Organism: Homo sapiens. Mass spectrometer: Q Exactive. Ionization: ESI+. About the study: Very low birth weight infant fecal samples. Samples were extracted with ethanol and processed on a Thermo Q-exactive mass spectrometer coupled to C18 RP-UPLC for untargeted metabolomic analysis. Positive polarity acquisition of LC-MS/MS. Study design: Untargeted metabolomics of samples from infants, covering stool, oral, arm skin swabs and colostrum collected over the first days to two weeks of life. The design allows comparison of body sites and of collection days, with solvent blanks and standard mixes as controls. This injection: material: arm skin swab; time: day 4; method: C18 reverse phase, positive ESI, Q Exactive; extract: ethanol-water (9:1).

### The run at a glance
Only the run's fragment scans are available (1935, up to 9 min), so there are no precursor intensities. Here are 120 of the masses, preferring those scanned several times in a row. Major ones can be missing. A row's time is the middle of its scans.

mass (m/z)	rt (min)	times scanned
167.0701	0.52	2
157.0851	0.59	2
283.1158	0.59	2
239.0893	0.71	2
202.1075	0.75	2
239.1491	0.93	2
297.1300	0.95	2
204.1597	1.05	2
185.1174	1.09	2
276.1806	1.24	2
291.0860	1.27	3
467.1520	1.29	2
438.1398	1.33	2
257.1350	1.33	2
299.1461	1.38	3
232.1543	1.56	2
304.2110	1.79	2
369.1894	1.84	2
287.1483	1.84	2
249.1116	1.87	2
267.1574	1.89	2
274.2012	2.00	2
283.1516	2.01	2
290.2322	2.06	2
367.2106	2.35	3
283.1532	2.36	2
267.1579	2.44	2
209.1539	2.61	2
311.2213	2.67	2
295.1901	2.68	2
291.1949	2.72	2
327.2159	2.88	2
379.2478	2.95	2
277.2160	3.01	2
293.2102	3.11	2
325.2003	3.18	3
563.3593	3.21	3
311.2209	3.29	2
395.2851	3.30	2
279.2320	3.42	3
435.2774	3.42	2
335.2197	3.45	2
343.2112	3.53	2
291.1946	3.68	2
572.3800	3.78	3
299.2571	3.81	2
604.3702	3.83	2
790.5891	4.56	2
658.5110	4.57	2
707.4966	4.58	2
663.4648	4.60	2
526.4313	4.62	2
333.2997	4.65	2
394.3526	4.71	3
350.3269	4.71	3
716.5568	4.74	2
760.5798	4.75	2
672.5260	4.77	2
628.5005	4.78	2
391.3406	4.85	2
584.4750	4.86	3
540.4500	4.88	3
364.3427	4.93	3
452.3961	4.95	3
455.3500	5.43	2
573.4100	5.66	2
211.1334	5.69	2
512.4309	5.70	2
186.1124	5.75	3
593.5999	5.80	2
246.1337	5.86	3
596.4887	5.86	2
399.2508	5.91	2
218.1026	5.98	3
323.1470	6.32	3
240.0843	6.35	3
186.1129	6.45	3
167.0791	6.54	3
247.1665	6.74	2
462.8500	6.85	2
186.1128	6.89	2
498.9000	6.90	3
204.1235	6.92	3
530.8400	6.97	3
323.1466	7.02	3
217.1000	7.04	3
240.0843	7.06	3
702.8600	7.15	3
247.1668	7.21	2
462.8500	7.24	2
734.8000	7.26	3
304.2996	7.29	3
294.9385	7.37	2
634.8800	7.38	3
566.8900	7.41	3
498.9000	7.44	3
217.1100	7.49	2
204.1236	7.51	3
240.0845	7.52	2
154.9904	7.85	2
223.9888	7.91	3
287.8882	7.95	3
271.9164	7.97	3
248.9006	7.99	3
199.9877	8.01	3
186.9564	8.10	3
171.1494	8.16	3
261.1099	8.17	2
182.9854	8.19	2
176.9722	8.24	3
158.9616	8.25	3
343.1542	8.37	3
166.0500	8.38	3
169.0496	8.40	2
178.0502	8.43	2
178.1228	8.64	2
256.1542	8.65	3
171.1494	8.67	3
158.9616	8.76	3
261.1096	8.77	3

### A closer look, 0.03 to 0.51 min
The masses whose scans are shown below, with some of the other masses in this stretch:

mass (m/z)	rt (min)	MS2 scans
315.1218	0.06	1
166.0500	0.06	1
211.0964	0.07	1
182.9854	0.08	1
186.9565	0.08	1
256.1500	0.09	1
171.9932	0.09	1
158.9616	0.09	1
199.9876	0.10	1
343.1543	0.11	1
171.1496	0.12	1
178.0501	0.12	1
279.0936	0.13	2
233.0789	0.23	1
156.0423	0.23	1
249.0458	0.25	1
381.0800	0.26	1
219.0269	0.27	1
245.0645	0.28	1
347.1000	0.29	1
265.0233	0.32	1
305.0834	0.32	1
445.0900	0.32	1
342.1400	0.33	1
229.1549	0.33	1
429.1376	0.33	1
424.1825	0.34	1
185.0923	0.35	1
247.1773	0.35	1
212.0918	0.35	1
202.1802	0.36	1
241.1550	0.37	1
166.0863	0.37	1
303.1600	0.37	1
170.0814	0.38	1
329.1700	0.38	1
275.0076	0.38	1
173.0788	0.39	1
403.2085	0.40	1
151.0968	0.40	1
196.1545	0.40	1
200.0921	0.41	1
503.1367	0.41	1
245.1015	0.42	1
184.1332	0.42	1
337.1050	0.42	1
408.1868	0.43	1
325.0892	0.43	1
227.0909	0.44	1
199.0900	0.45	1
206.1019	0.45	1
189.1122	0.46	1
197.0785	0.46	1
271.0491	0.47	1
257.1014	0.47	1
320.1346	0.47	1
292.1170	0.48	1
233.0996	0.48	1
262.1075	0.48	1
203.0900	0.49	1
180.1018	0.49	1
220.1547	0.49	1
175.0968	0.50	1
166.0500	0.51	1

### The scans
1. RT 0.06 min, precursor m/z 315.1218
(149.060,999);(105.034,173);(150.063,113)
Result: [M+H]+ of C18H18O5, probably Diethylene glycol dibenzoate, O=C(OCCOCCOC(=O)c1ccccc1)c1ccccc1.
Candidates for C18H18O5 [M+H]+, with the chance of each:
- Diethylene glycol dibenzoate, O=C(OCCOCCOC(=O)c1ccccc1)c1ccccc1 0.84
- something else 0.16

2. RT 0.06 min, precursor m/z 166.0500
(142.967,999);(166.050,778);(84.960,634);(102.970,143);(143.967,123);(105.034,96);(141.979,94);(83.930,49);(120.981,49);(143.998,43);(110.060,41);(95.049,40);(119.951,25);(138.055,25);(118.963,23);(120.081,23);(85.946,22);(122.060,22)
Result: Ion formula probably C8H8NO3+. This scan alone may not settle the call. Much of the strong signal is not assigned to this ion.

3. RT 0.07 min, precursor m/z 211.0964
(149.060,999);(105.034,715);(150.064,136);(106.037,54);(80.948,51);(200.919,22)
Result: Peaks explained: 149.060 C9H9O2+, 105.034 C7H5O+. Tentatively 2-(2-Hydroxyethoxy)ethyl benzoate, O=C(OCCOCCO)c1ccccc1 or a related isomer (C11H14O4, [M+H]+).
Candidates for C11H14O4 [M+H]+, with the chance of each:
- 2-(2-Hydroxyethoxy)ethyl benzoate, O=C(OCCOCCO)c1ccccc1 0.44
- something else 0.56

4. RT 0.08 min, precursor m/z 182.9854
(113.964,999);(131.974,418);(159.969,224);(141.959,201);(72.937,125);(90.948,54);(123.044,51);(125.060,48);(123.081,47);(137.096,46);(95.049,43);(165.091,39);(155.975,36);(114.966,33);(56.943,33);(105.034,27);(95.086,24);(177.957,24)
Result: Reads as inorganic or metal-containing ion.

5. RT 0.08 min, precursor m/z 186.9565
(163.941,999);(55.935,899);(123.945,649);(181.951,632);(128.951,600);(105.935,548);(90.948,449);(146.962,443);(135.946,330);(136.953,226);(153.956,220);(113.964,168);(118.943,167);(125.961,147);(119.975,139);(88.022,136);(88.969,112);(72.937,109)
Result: Reads as inorganic or metal-containing ion.

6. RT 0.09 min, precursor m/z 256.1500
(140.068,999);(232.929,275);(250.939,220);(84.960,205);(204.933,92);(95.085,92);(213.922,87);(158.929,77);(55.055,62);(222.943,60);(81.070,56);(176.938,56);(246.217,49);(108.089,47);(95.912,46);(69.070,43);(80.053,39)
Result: Fragments with one fitting formula: 55.055 C4H7+.

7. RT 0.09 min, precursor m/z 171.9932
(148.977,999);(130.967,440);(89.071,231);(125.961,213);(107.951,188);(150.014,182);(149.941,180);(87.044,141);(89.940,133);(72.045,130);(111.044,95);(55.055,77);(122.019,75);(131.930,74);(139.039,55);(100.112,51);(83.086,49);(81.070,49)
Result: Reads as inorganic or metal-containing ion.

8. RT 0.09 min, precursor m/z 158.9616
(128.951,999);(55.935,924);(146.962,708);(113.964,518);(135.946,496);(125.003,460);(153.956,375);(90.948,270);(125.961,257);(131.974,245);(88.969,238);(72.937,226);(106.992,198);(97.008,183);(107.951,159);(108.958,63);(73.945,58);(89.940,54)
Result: Reads as salt cluster ion.

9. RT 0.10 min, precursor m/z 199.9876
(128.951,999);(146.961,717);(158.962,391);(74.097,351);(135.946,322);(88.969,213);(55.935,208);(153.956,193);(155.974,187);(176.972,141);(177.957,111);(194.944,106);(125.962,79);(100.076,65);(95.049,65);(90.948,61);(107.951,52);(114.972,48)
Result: Likely iron adduct ion: FeC5H8N2O3+.

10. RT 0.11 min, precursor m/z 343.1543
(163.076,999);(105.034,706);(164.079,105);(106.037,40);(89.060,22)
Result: Fragments: 163.076 C10H11O2+, 105.034 C7H5O+. [M+H]+ of C20H22O5; best candidate, uncertain: Di(propylene glycol) dibenzoate, CC(COCC(C)OC(=O)c1ccccc1)OC(=O)c1ccccc1. Likely class: Benzene and substituted derivatives.
Candidates for C20H22O5 [M+H]+, with the chance of each:
- Di(propylene glycol) dibenzoate, CC(COCC(C)OC(=O)c1ccccc1)OC(=O)c1ccccc1 0.61
- 2-(2-benzoyloxypropoxy)propyl benzoate, CC(COC(=O)c1ccccc1)OCC(C)OC(=O)c1ccccc1 0.11
- 3-(3-benzoyloxypropoxy)propyl benzoate, O=C(OCCCOCCCOC(=O)c1ccccc1)c1ccccc1 0.10
- 2-(1-benzoyloxypropan-2-yloxy)propyl benzoate, CC(COC(=O)c1ccccc1)OC(C)COC(=O)c1ccccc1 0.09
- something else 0.09

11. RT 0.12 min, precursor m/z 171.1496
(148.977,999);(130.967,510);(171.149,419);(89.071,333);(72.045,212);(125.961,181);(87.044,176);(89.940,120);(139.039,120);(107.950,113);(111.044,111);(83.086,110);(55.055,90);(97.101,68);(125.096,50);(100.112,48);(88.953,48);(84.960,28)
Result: Ion formula probably C9H19N2O+. Much of the strong signal is not assigned to this ion.

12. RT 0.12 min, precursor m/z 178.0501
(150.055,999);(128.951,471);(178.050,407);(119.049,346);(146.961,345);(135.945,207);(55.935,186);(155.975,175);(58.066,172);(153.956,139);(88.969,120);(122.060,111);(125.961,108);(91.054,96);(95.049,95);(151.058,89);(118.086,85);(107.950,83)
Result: Assigned ions: 150.055 C8H8NO2+, 122.060 C7H8NO+, 119.049 C8H7O+. Ion formula probably C9H8NO3+.

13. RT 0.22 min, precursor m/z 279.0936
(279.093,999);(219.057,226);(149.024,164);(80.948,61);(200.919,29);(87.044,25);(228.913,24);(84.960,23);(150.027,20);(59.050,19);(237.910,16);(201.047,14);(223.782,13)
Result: Composition C18H16OP+; not identified further. This scan alone may not settle the call.

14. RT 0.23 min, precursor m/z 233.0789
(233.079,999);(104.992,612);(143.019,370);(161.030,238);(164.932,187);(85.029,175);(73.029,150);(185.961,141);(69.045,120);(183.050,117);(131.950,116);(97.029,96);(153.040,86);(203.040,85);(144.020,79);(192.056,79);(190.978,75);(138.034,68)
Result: Ion formula probably C11H14NaO4+. This scan alone may not settle the call.

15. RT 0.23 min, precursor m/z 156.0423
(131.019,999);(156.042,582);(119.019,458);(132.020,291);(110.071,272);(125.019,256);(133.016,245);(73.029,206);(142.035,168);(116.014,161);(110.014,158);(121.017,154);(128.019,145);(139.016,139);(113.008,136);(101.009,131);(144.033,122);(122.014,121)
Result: Losses from the precursor: NH3 to 139.016. Fragments with one fitting formula: 73.029 C3H5O2+.

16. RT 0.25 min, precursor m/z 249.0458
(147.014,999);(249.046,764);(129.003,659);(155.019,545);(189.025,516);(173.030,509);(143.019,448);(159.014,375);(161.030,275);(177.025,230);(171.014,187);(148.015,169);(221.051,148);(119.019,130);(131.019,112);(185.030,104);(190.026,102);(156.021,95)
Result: Tentative formulas, best first: C6H9N4O7+, score 0.16. Losses from the precursor: CO to 221.051, C2H4O2 to 189.025, CH2O2 + H2O to 185.030.

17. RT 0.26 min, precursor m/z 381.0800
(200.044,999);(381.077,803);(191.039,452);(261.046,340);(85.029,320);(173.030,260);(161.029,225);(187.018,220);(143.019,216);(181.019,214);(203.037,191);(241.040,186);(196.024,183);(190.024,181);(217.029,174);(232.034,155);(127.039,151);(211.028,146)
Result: Ion formula probably C12H22KO11+. This scan alone may not settle the call.

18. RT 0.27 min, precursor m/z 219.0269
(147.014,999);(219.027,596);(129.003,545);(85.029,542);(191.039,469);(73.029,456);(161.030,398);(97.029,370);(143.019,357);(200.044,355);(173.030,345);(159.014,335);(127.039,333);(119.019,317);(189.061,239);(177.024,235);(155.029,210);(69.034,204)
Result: Ion formula probably C6H12KO6+. Much of the strong signal is not assigned to this ion.

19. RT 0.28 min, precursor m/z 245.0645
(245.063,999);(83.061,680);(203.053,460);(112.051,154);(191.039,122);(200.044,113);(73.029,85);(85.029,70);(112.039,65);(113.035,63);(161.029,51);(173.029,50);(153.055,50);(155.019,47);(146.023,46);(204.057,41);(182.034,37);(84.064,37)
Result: Ion formula probably C8H14NaO7+. This scan alone may not settle the call.

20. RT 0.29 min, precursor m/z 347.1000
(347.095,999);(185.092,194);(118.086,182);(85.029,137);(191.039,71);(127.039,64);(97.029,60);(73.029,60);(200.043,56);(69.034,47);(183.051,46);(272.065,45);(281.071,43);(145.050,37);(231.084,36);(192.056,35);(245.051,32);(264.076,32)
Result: Fragments with one fitting formula: 118.086 C5H12NO2+, 85.029 C4H5O2+, 73.029 C3H5O2+, 69.034 C4H5O+.

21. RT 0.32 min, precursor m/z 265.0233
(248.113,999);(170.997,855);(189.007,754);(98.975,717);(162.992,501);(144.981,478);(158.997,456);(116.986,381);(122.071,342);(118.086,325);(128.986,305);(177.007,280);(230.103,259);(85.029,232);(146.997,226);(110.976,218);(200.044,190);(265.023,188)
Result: Likely calcium adduct ion: CaC7H13O8+. This scan alone may not settle the call.

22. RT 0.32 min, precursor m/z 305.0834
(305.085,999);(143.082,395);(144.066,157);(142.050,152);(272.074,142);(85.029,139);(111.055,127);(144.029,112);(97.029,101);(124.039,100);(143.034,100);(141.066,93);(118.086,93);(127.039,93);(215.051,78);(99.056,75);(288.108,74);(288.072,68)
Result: Ion formula probably C10H18NaO9+. This scan alone may not settle the call.

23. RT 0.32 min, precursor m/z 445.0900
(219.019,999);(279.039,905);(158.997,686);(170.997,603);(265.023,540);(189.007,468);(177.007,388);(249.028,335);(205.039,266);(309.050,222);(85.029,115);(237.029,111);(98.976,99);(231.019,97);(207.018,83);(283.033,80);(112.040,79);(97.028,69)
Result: Tentative formulas, best first: C17H21N2O10S+, score 0.15. Fragments with one fitting formula: 112.040 C5H6NO2+, 85.029 C4H5O2+.

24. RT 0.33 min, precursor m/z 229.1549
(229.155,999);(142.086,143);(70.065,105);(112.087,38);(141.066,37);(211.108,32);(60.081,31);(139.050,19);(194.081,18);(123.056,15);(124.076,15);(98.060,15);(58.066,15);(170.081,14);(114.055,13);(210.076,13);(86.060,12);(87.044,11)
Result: Assigned product ions: 142.086 C7H12NO2+, 141.066 C6H9N2O2+, 70.065 C4H8N+. [M]+ of C11H21N2O3, probably Tmap, CC(C(=O)N1CCCC1C(=O)[O-])[N+](C)(C)C.
Candidates for C11H20N2O3 [M]+, with the chance of each:
- Tmap, CC(C(=O)N1CCCC1C(=O)[O-])[N+](C)(C)C 0.75
- something else 0.25

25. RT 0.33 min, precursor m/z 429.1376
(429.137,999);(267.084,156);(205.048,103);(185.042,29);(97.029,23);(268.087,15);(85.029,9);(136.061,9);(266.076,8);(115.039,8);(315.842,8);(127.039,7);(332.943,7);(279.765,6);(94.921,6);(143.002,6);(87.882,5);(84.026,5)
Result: Assigned product ions: 267.084 C11H16NaO6+, 205.048 C9H10NaO4+, 185.042 C6H10NaO5+, 115.039 C5H7O3+, 97.029 C5H5O2+, 85.029 C4H5O2+. Tentatively COc1cc(C(O)C(O)CO)cc(OC)c1OC1OC(CO)C(O)C(O)C1O or a related isomer (C17H26O11, [M+Na]+). Likely class: Organooxygen compounds.

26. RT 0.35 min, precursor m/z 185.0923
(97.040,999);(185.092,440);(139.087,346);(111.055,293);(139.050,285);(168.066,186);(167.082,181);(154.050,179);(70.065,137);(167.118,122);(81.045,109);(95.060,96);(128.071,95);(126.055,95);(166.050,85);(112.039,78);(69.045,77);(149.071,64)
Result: Fragments: 168.066 C8H10NO3+, 167.082 C8H11N2O2+, 139.087 C7H11N2O+, 139.050 C6H7N2O2+, 111.055 C5H7N2O+, 97.040 C4H5N2O+. Composition C8H13N2O3+; not identified further.

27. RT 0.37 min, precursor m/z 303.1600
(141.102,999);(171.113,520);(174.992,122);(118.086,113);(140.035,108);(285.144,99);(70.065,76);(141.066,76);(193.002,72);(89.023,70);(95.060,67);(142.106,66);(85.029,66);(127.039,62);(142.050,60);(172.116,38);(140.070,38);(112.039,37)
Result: Fragments with one fitting formula: 141.066 C6H9N2O2+, 118.086 C5H12NO2+, 95.060 C5H7N2+, 89.023 C3H5O3+, 70.065 C4H8N+.

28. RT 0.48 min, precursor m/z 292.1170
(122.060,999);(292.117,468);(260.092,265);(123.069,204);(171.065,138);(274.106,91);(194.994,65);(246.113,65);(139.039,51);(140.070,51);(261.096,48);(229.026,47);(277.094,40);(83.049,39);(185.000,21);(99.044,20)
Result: Assigned ions: 260.092 C14H14NO4+, 122.060 C7H8NO+. Ion formula probably C15H18NO5+.

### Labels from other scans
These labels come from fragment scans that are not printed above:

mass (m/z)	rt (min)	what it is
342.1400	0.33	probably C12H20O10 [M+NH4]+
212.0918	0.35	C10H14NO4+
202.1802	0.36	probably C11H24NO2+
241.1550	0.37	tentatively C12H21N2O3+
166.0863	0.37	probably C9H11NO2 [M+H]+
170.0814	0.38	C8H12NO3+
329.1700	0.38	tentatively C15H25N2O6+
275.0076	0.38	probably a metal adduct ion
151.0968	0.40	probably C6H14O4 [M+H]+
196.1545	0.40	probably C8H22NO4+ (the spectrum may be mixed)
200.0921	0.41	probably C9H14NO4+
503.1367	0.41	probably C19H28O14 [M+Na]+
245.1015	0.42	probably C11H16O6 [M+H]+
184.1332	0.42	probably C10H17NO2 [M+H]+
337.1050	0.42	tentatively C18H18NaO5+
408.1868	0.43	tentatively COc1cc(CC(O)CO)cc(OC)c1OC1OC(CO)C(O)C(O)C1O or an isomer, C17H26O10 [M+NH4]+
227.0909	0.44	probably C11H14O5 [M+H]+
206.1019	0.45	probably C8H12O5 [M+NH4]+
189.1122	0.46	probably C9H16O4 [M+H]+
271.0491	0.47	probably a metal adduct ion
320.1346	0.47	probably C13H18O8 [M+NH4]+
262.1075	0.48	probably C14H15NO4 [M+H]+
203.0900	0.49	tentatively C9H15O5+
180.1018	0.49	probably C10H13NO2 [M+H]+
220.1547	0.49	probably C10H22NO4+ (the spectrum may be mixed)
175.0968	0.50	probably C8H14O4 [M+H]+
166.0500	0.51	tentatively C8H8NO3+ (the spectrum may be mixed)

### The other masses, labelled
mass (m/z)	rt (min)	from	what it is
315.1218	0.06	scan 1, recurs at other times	likely Diethylene glycol dibenzoate, C18H18O5 [M+H]+, usually a lab contaminant (perhaps background, or a peak's tail)
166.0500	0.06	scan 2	tentatively C8H8NO3+ (the spectrum may be mixed)
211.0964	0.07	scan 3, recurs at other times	tentatively 2-(2-Hydroxyethoxy)ethyl benzoate or an isomer, C11H14O4 [M+H]+, usually a lab contaminant (perhaps background, or a peak's tail)
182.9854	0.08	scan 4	probably an inorganic or metal-containing ion
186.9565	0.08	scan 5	probably an inorganic or metal-containing ion
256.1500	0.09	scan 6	unlabelled
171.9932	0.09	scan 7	probably an inorganic or metal-containing ion
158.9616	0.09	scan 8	probably a salt cluster ion
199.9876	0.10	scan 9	probably an iron adduct ion
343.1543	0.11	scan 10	tentatively Di(propylene glycol) dibenzoate, C20H22O5 [M+H]+, usually a lab contaminant
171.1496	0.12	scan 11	tentatively C9H19N2O+ (the spectrum may be mixed)
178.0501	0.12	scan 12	tentatively C9H8NO3+
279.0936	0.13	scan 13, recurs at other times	probably C18H16OP+ (perhaps background, or a peak's tail)
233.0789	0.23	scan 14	tentatively C11H14NaO4+
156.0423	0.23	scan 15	unlabelled
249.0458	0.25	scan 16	unlabelled
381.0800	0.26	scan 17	tentatively C12H22KO11+
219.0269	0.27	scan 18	tentatively C6H12KO6+ (the spectrum may be mixed)
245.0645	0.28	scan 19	tentatively C8H14NaO7+
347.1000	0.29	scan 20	unlabelled
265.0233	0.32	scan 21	probably a calcium adduct ion
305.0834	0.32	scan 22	tentatively C10H18NaO9+
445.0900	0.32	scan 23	unlabelled
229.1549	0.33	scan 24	likely Tmap, C11H21N2O3 [M]+
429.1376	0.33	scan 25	tentatively COc1cc(C(O)C(O)CO)cc(OC)c1OC1OC(CO)C(O)C(O)C1O or an isomer, C17H26O11 [M+Na]+
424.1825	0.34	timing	probably [M+NH4]+ of the molecule that gives 429.1376 (C17H26O11)
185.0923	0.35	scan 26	C8H13N2O3+
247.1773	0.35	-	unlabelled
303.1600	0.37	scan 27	unlabelled
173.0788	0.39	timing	probably [M+Na]+ of the molecule that gives 151.0968 (C6H14O4)
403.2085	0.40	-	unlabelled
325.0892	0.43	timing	probably [M+Na]+ of the molecule that gives 320.1346 (C13H18O8)
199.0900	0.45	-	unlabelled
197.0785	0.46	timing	probably [M+Na]+ of the molecule that gives 175.0968 (C8H14O4)
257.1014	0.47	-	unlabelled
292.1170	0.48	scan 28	tentatively C15H18NO5+
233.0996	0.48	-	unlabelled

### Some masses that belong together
- At 0.33 min, 2 masses probably come from one molecule, tentatively COc1cc(C(O)C(O)CO)cc(OC)c1OC1OC(CO)C(O)C(O)C1O or an isomer (C17H26O11): 429.1376 [M+Na]+ and 424.1825 [M+NH4]+.
- At 0.40 min, 2 masses probably come from one molecule, C6H14O4: 151.0968 [M+H]+ and 173.0788 [M+Na]+.
- At 0.47 min, 2 masses probably come from one molecule, C13H18O8: 320.1346 [M+NH4]+ and 325.0892 [M+Na]+.
- At 0.50 min, 2 masses probably come from one molecule, C8H14O4: 175.0968 [M+H]+ and 197.0785 [M+Na]+.